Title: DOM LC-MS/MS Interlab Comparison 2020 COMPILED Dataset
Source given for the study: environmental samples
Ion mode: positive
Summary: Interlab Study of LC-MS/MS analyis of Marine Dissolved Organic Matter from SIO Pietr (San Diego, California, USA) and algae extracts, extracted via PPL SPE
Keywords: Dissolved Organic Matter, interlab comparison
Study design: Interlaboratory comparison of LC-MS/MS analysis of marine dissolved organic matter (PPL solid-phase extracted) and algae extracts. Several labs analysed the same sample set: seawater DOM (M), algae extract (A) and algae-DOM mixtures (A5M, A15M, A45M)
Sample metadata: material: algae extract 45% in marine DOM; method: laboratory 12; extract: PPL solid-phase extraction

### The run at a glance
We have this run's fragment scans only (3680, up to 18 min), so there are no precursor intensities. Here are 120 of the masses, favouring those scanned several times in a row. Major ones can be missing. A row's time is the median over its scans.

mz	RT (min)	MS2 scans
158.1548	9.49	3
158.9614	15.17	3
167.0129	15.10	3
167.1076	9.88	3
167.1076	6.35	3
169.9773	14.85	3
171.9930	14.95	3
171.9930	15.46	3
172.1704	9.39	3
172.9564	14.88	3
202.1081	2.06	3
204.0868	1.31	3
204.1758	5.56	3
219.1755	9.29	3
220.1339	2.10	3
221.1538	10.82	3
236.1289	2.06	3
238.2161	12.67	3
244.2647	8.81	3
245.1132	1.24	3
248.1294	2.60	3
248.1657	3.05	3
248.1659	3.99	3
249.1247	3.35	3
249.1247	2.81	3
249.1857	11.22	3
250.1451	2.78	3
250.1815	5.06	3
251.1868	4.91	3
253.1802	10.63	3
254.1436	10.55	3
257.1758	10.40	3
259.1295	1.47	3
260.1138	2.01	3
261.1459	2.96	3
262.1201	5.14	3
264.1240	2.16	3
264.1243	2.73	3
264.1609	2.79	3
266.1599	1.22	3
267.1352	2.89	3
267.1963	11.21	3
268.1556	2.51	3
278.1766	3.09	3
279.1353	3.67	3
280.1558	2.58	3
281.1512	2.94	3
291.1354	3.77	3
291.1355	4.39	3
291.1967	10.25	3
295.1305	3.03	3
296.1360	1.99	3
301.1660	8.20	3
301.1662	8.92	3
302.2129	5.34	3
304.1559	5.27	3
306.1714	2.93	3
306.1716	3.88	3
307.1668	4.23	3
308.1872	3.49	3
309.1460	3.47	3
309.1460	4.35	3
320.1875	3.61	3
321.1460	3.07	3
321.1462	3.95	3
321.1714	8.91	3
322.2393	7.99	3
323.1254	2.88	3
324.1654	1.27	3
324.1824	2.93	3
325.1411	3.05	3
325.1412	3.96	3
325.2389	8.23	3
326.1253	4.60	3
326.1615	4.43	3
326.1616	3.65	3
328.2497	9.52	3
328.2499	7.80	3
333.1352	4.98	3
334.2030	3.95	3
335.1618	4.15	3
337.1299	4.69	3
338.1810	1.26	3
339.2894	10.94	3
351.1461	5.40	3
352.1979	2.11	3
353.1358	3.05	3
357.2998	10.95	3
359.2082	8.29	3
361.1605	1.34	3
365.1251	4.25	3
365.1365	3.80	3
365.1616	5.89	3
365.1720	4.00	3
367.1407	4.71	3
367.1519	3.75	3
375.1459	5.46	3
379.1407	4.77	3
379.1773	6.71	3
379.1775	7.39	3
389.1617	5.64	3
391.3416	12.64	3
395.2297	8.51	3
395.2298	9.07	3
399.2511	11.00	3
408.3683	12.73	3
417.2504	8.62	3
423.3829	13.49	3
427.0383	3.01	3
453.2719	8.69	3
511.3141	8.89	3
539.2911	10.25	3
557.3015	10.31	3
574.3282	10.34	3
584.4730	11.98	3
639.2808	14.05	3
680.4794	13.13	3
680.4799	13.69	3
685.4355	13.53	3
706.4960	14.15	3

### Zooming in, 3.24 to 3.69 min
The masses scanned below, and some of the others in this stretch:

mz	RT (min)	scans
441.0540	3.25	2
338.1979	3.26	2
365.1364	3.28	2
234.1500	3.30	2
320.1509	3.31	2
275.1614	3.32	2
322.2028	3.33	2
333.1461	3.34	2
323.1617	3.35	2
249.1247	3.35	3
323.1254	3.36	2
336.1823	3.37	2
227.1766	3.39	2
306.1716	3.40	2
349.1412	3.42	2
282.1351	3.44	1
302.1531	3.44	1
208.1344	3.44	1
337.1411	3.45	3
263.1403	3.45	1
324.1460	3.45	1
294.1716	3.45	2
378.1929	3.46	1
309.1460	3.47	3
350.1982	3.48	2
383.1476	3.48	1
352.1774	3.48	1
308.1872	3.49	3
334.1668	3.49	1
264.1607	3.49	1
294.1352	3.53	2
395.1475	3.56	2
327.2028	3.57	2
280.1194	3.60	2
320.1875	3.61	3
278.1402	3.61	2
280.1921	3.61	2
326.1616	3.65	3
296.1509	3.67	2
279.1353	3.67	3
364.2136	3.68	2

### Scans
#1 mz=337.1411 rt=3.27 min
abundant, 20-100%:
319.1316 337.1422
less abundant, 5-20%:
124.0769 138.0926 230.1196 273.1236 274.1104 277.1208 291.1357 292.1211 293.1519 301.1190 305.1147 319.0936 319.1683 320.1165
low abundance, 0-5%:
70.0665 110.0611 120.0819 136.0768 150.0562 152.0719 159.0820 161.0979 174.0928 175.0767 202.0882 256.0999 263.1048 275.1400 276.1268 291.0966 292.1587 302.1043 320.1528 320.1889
Composition C16H21N2O6+; not identified further.
Peaks:
- 337.1422 = precursor
- 320.1165 = C16H18NO6+ (NH3 lost)
- 319.1316 = C16H19N2O5+ (H2O lost)
- 305.1147 = C15H17N2O5+ (CH4O lost)
- 302.1043 = C16H16NO5+ (H2O + NH3 lost)
- 301.1190 = C16H17N2O4+ (2 H2O lost)
- 293.1519 = C15H21N2O4+ (CO2 lost)
- 292.1211 = C15H18NO5+ (CH3NO lost)
- 291.1357 = C15H19N2O4+ (CH2O2 lost)
- 277.1208 = C14H17N2O4+ (C2H4O2 lost)
- 275.1400 = C15H19N2O3+ (CH2O3 lost)
- 274.1104 = C15H16NO4+ (CH5NO2 lost)
- 273.1236 = C15H17N2O3+ (CH2O2 + H2O lost)
- 263.1048 = C13H15N2O4+ (C3H6O2 lost)
- 230.1196 = C14H16NO2+
- 202.0882 = C12H12NO2+
- 175.0767 = C11H11O2+
- 174.0928 = C11H12NO+
- 161.0979 = C11H13O+
- 159.0820 = C11H11O+
- 152.0719 = C8H10NO2+
- 150.0562 = C8H8NO2+
- 138.0926 = C8H12NO+
- 136.0768 = C8H10NO+
- 124.0769 = C7H10NO+
- 120.0819 = C8H10N+
- 110.0611 = C6H8NO+
- 70.0665 = C4H8N+

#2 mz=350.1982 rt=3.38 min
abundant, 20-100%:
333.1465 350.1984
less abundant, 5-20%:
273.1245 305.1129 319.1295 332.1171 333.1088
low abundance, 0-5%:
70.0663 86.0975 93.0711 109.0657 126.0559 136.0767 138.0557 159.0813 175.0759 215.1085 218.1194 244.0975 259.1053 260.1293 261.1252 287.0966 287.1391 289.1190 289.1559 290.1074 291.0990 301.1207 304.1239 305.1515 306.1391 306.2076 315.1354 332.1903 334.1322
Neutral losses: CO2 to 306.2076. Fragments with one fitting formula: 136.0767 C8H10NO+, 126.0559 C6H8NO2+, 109.0657 C7H9O+, 93.0711 C7H9+, 86.0975 C5H12N+, 70.0663 C4H8N+. No confident formula. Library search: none.

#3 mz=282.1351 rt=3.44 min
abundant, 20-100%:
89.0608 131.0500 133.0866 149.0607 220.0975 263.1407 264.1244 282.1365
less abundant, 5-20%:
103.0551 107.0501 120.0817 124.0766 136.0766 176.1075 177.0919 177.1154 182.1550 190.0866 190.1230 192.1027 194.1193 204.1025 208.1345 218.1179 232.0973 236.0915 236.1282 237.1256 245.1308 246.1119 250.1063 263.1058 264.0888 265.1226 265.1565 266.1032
C14H20NO5+; most likely C14H19NO5 as [M+H]+. No structure assigned.
Peaks:
- 282.1365 = precursor
- 266.1032 = C13H16NO5+ (CH4 lost)
- 264.1244 = C14H18NO4+ (H2O lost)
- 236.1282 = C13H18NO3+ (CH2O2 lost)
- 232.0973 = C13H14NO3+
- 220.0975 = C12H14NO3+ (C2H6O2 lost)
- 218.1179 = C13H16NO2+ (CH2O2 + H2O lost)
- 208.1345 = C12H18NO2+ (C2H2O3 lost)
- 204.1025 = C12H14NO2+ (C2H6O3 lost)
- 194.1193 = C11H16NO2+ (C3H4O3 lost)
- 192.1027 = C11H14NO2+ (C3H6O3 lost)
- 190.1230 = C12H16NO+ (C2H4O4 lost)
- 190.0866 = C11H12NO2+ (C3H8O3 lost)
- 182.1550 = C11H20NO+ (C3O4 lost)
- 177.0919 = C11H13O2+
- 176.1075 = C11H14NO+
- 149.0607 = C9H9O2+
- 136.0766 = C8H10NO+
- 131.0500 = C9H7O+
- 124.0766 = C7H10NO+
- 120.0817 = C8H10N+
- 107.0501 = C7H7O+
- 103.0551 = C8H7+
- 89.0608 = C4H9O2+

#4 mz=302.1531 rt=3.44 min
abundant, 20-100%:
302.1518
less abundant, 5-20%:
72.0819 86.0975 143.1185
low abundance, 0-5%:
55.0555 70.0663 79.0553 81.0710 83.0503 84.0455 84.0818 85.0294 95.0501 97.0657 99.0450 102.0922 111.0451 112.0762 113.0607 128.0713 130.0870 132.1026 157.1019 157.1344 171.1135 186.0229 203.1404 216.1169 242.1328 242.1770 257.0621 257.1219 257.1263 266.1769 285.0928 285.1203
Tentative composition C16H20N3O3+.
Peaks:
- 302.1518 = precursor
- 216.1169 = C14H16O2+•
- 171.1135 = C8H15N2O2+
- 157.1019 = C12H13+
- 143.1185 = C7H15N2O+
- 132.1026 = C6H14NO2+
- 130.0870 = C6H12NO2+
- 128.0713 = C6H10NO2+
- 113.0607 = C6H9O2+
- 112.0762 = C6H10NO+
- 111.0451 = C6H7O2+
- 102.0922 = C5H12NO+
- 99.0450 = C5H7O2+
- 97.0657 = C6H9O+
- 95.0501 = C6H7O+
- 86.0975 = C5H12N+
- 85.0294 = C4H5O2+
- 84.0818 = C5H10N+
- 84.0455 = C4H6NO+
- 83.0503 = C5H7O+
- 81.0710 = C6H9+
- 79.0553 = C6H7+
- 72.0819 = C4H10N+
- 70.0663 = C4H8N+
- 55.0555 = C4H7+

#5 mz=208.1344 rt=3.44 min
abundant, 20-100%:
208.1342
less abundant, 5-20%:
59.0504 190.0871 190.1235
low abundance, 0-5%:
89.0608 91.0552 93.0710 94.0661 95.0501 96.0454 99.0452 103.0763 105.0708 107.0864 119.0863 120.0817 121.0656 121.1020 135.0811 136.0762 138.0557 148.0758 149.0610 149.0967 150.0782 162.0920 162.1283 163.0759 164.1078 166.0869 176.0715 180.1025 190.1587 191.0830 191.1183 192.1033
Composition C12H18NO2+; not identified further.
Peaks:
- 208.1342 = precursor
- 192.1033 = C11H14NO2+ (CH4 lost)
- 190.1235 = C12H16NO+ (H2O lost)
- 180.1025 = C10H14NO2+ (C2H4 lost)
- 166.0869 = C9H12NO2+ (C3H6 lost)
- 164.1078 = C10H14NO+ (C2H4O lost)
- 163.0759 = C10H11O2+ (C2H7N lost)
- 162.1283 = C11H16N+ (CH2O2 lost)
- 162.0920 = C10H12NO+ (C2H6O lost)
- 149.0967 = C10H13O+ (C2H5NO lost)
- 149.0610 = C9H9O2+ (C3H9N lost)
- 148.0758 = C9H10NO+ (C3H8O lost)
- 138.0557 = C7H8NO2+ (C5H10 lost)
- 136.0762 = C8H10NO+ (C4H8O lost)
- 121.0656 = C8H9O+ (C4H9NO lost)
- 120.0817 = C8H10N+ (C4H8O2 lost)
- 119.0863 = C9H11+ (C3H7NO2 lost)
- 107.0864 = C8H11+
- 105.0708 = C8H9+
- 103.0763 = C5H11O2+
- 99.0452 = C5H7O2+
- 96.0454 = C5H6NO+
- 95.0501 = C6H7O+
- 94.0661 = C6H8N+
- 93.0710 = C7H9+
- 91.0552 = C7H7+
- 59.0504 = C3H7O+

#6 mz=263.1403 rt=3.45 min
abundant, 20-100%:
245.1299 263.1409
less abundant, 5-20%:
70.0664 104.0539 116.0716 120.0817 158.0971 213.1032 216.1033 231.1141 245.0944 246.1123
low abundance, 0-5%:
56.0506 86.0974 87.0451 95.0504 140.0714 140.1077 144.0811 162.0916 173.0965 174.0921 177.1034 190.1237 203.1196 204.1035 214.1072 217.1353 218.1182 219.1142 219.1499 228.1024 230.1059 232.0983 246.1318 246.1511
Composition C14H19N2O3+; not identified further.
Peaks:
- 263.1409 = precursor
- 245.1299 = C14H17N2O2+ (H2O lost)
- 232.0983 = C13H14NO3+ (CH5N lost)
- 231.1141 = C13H15N2O2+ (CH4O lost)
- 228.1024 = C14H14NO2+ (H2O + NH3 lost)
- 219.1499 = C13H19N2O+ (CO2 lost)
- 219.1142 = C12H15N2O2+ (C2H4O lost)
- 218.1182 = C13H16NO2+ (CH3NO lost)
- 217.1353 = C13H17N2O+ (CH2O2 lost)
- 216.1033 = C13H14NO2+ (CH5NO lost)
- 213.1032 = C13H13N2O+
- 204.1035 = C12H14NO2+ (C2H5NO lost)
- 203.1196 = C12H15N2O+ (C2H4O2 lost)
- 190.1237 = C12H16NO+ (C2H3NO2 lost)
- 177.1034 = C10H13N2O+ (C4H6O2 lost)
- 174.0921 = C11H12NO+ (C3H7NO2 lost)
- 173.0965 = C12H13O+ (C2H6N2O2 lost)
- 162.0916 = C10H12NO+
- 158.0971 = C11H12N+
- 144.0811 = C10H10N+
- 140.1077 = C8H14NO+
- 140.0714 = C7H10NO2+
- 120.0817 = C8H10N+
- 116.0716 = C5H10NO2+
- 95.0504 = C6H7O+
- 87.0451 = C4H7O2+
- 86.0974 = C5H12N+
- 70.0664 = C4H8N+
- 56.0506 = C3H6N+

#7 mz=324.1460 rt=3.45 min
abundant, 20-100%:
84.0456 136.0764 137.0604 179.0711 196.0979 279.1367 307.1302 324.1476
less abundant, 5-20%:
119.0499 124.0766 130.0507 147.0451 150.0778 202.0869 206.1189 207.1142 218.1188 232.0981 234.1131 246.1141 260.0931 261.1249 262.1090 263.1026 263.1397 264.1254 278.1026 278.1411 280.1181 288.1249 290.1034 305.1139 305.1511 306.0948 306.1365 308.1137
C16H22NO6+; most likely C16H21NO6 as [M+H]+. No structure assigned. Class: Carboxylic acids and derivatives.
Peaks:
- 324.1476 = precursor
- 308.1137 = C15H18NO6+ (CH4 lost)
- 306.1365 = C16H20NO5+ (H2O lost)
- 290.1034 = C15H16NO5+
- 288.1249 = C16H18NO4+ (2 H2O lost)
- 280.1181 = C14H18NO5+ (C2H4O lost)
- 278.1411 = C15H20NO4+ (CH2O2 lost)
- 278.1026 = C14H16NO5+ (C2H6O lost)
- 264.1254 = C14H18NO4+ (C2H4O2 lost)
- 262.1090 = C14H16NO4+ (C2H6O2 lost)
- 260.0931 = C14H14NO4+
- 246.1141 = C14H16NO3+ (C2H6O3 lost)
- 234.1131 = C13H16NO3+ (C3H6O3 lost)
- 232.0981 = C13H14NO3+ (C3H8O3 lost)
- 218.1188 = C13H16NO2+
- 206.1189 = C12H16NO2+
- 202.0869 = C12H12NO2+
- 196.0979 = C10H14NO3+
- 179.0711 = C10H11O3+
- 150.0778 = C5H12NO4+
- 147.0451 = C9H7O2+
- 137.0604 = C8H9O2+
- 136.0764 = C8H10NO+
- 130.0507 = C5H8NO3+
- 124.0766 = C7H10NO+
- 119.0499 = C8H7O+
- 84.0456 = C4H6NO+

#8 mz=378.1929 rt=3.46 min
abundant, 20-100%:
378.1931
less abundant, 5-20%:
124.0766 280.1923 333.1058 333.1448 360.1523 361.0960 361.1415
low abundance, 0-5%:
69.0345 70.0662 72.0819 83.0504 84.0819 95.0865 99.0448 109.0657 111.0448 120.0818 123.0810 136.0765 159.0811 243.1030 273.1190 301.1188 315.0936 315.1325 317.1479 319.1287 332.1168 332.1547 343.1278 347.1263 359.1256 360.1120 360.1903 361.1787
Tentative composition C20H28NO6+.

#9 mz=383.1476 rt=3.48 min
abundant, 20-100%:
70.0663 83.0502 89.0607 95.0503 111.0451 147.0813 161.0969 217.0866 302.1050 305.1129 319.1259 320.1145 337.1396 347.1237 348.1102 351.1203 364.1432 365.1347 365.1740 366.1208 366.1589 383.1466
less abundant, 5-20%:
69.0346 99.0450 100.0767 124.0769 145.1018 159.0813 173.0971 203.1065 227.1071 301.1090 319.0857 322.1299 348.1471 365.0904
Neutral losses: NH3 to 366.1208, CH4O to 351.1203, H2O + NH3 to 348.1102. Candidate ion formulas, none certain: C17H23N2O8+, score 0.69. If right, neutral C17H22N2O8, [M+H]+. If C17H23N2O8+: fragment formulas: 366.1208 C17H20NO8+, 365.1347 C17H21N2O7+, 351.1203 C16H19N2O7+, 348.1102 C17H18NO7+, 347.1237 C17H19N2O6+, 337.1396 C16H21N2O6+, 322.1299 C16H20NO6+, 320.1145 C16H18NO6+, 302.1050 C16H16NO5+, 227.1071 C15H15O2+, 217.0866 C13H13O3+, 173.0971 C12H13O+, 161.0969 C11H13O+, 159.0813 C11H11O+, 147.0813 C10H11O+, 145.1018 C11H13+, 124.0769 C7H10NO+, 111.0451 C6H7O2+, 100.0767 C5H10NO+, 99.0450 C5H7O2+, 95.0503 C6H7O+, 89.0607 C4H9O2+, 83.0502 C5H7O+, 70.0663 C4H8N+, 69.0346 C4H5O+. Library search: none.

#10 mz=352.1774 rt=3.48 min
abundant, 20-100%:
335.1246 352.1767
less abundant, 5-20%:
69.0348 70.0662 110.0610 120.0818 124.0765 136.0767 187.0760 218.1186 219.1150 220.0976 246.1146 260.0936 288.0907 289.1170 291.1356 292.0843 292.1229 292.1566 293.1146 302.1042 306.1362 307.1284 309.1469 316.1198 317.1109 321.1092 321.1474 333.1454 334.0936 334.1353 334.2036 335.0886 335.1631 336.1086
Tentative composition C18H26NO6+. This spectrum alone may not be enough to confirm it.

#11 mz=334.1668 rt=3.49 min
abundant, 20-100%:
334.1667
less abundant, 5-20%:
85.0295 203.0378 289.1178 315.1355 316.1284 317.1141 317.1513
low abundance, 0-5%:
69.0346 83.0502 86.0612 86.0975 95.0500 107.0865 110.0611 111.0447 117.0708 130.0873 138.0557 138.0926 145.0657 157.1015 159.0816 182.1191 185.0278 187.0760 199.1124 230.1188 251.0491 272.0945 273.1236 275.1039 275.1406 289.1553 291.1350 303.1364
Fragments with one fitting formula: 157.1015 C12H13+, 138.0926 C8H12NO+, 130.0873 C6H12NO2+, 117.0708 C9H9+, 110.0611 C6H8NO+, 107.0865 C8H11+, 95.0500 C6H7O+, 86.0975 C5H12N+, 86.0612 C4H8NO+, 85.0295 C4H5O2+, 83.0502 C5H7O+, 69.0346 C4H5O+. No confident formula. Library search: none.

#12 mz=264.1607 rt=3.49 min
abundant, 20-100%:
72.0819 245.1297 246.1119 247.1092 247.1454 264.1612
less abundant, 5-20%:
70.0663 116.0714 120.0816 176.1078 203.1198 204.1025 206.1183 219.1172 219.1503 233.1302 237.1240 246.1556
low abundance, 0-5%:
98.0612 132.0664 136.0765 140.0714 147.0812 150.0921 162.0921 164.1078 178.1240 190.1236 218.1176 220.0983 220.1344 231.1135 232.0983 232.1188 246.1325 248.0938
C15H22NO3+; most likely C15H21NO3 as [M+H]+. No structure assigned.

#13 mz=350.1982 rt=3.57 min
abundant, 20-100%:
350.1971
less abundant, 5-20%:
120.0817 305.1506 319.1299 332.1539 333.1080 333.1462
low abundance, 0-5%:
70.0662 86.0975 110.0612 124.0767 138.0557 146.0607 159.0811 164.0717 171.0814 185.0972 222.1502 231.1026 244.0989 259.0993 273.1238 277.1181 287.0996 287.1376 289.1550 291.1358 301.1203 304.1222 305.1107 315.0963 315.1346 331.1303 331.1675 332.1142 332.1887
Neutral losses: H2O to 332.1887. Fragments with one fitting formula: 124.0767 C7H10NO+, 120.0817 C8H10N+, 110.0612 C6H8NO+, 86.0975 C5H12N+, 70.0662 C4H8N+. No confident formula. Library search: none.

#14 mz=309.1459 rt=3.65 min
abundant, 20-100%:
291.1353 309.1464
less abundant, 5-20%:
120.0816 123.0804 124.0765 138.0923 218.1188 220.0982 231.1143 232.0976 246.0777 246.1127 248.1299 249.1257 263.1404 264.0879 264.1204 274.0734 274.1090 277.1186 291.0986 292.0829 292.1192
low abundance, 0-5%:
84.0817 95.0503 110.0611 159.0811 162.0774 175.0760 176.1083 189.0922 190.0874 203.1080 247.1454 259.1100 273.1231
C15H21N2O5+; most likely C15H20N2O5 as [M+H]+. No structure assigned.
Peaks:
- 309.1464 = precursor
- 292.1192 = C15H18NO5+ (NH3 lost)
- 291.1353 = C15H19N2O4+ (H2O lost)
- 277.1186 = C14H17N2O4+ (CH4O lost)
- 274.1090 = C15H16NO4+ (H2O + NH3 lost)
- 264.0879 = C13H14NO5+ (C2H7N lost)
- 263.1404 = C14H19N2O3+ (CH2O2 lost)
- 259.1100 = C14H15N2O3+
- 249.1257 = C13H17N2O3+ (C2H4O2 lost)
- 248.1299 = C14H18NO3+ (CH3NO2 lost)
- 247.1454 = C14H19N2O2+ (CH2O3 lost)
- 246.1127 = C14H16NO3+ (CH5NO2 lost)
- 246.0777 = C13H12NO4+
- 232.0976 = C13H14NO3+ (C2H7NO2 lost)
- 231.1143 = C13H15N2O2+ (C2H6O3 lost)
- 220.0982 = C12H14NO3+ (C3H7NO2 lost)
- 218.1188 = C13H16NO2+ (C2H5NO3 lost)
- 203.1080 = C13H15O2+
- 190.0874 = C11H12NO2+
- 189.0922 = C12H13O2+
- 176.1083 = C11H14NO+
- 175.0760 = C11H11O2+
- 162.0774 = C6H12NO4+
- 159.0811 = C11H11O+
- 138.0923 = C8H12NO+
- 124.0765 = C7H10NO+
- 120.0816 = C8H10N+
- 110.0611 = C6H8NO+
- 95.0503 = C6H7O+
- 84.0817 = C5H10N+

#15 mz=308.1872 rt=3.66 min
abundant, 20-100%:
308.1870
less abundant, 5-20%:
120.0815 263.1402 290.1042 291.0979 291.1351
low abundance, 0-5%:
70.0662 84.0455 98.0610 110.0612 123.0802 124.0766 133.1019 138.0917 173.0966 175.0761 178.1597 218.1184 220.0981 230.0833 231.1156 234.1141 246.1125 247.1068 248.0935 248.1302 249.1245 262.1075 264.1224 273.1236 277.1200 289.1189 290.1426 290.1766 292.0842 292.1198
Composition C17H26NO4+; not identified further. This scan alone may not settle the call.

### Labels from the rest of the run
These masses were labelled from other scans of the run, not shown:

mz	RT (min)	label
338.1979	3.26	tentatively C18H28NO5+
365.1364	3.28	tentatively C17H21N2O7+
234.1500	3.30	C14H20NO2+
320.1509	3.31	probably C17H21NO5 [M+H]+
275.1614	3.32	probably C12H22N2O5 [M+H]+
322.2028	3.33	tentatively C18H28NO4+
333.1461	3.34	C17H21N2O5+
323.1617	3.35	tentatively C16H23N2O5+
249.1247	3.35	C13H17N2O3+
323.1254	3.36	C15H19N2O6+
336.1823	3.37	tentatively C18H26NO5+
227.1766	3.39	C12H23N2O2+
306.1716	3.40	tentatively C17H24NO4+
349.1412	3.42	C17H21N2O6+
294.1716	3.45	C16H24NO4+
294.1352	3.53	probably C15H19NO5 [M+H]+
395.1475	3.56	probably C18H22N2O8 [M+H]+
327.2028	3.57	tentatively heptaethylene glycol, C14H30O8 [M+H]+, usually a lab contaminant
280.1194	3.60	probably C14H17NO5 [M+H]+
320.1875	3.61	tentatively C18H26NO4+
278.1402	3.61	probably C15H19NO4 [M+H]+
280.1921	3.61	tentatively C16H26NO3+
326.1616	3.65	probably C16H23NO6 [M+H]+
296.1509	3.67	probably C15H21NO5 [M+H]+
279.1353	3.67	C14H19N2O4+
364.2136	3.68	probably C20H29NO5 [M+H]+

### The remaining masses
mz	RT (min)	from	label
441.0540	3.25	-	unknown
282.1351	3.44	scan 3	probably C14H19NO5 [M+H]+
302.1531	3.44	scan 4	tentatively C16H20N3O3+
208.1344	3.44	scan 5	C12H18NO2+
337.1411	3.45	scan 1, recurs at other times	C16H21N2O6+ (perhaps background, or a peak's tail)
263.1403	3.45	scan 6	C14H19N2O3+
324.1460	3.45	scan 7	probably C16H21NO6 [M+H]+
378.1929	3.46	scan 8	tentatively C20H28NO6+
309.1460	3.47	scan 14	probably C15H20N2O5 [M+H]+
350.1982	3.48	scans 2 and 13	unknown
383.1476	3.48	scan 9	unknown
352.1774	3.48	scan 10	tentatively C18H26NO6+
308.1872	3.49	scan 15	probably C17H26NO4+
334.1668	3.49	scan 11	unknown
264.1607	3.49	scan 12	probably C15H21NO3 [M+H]+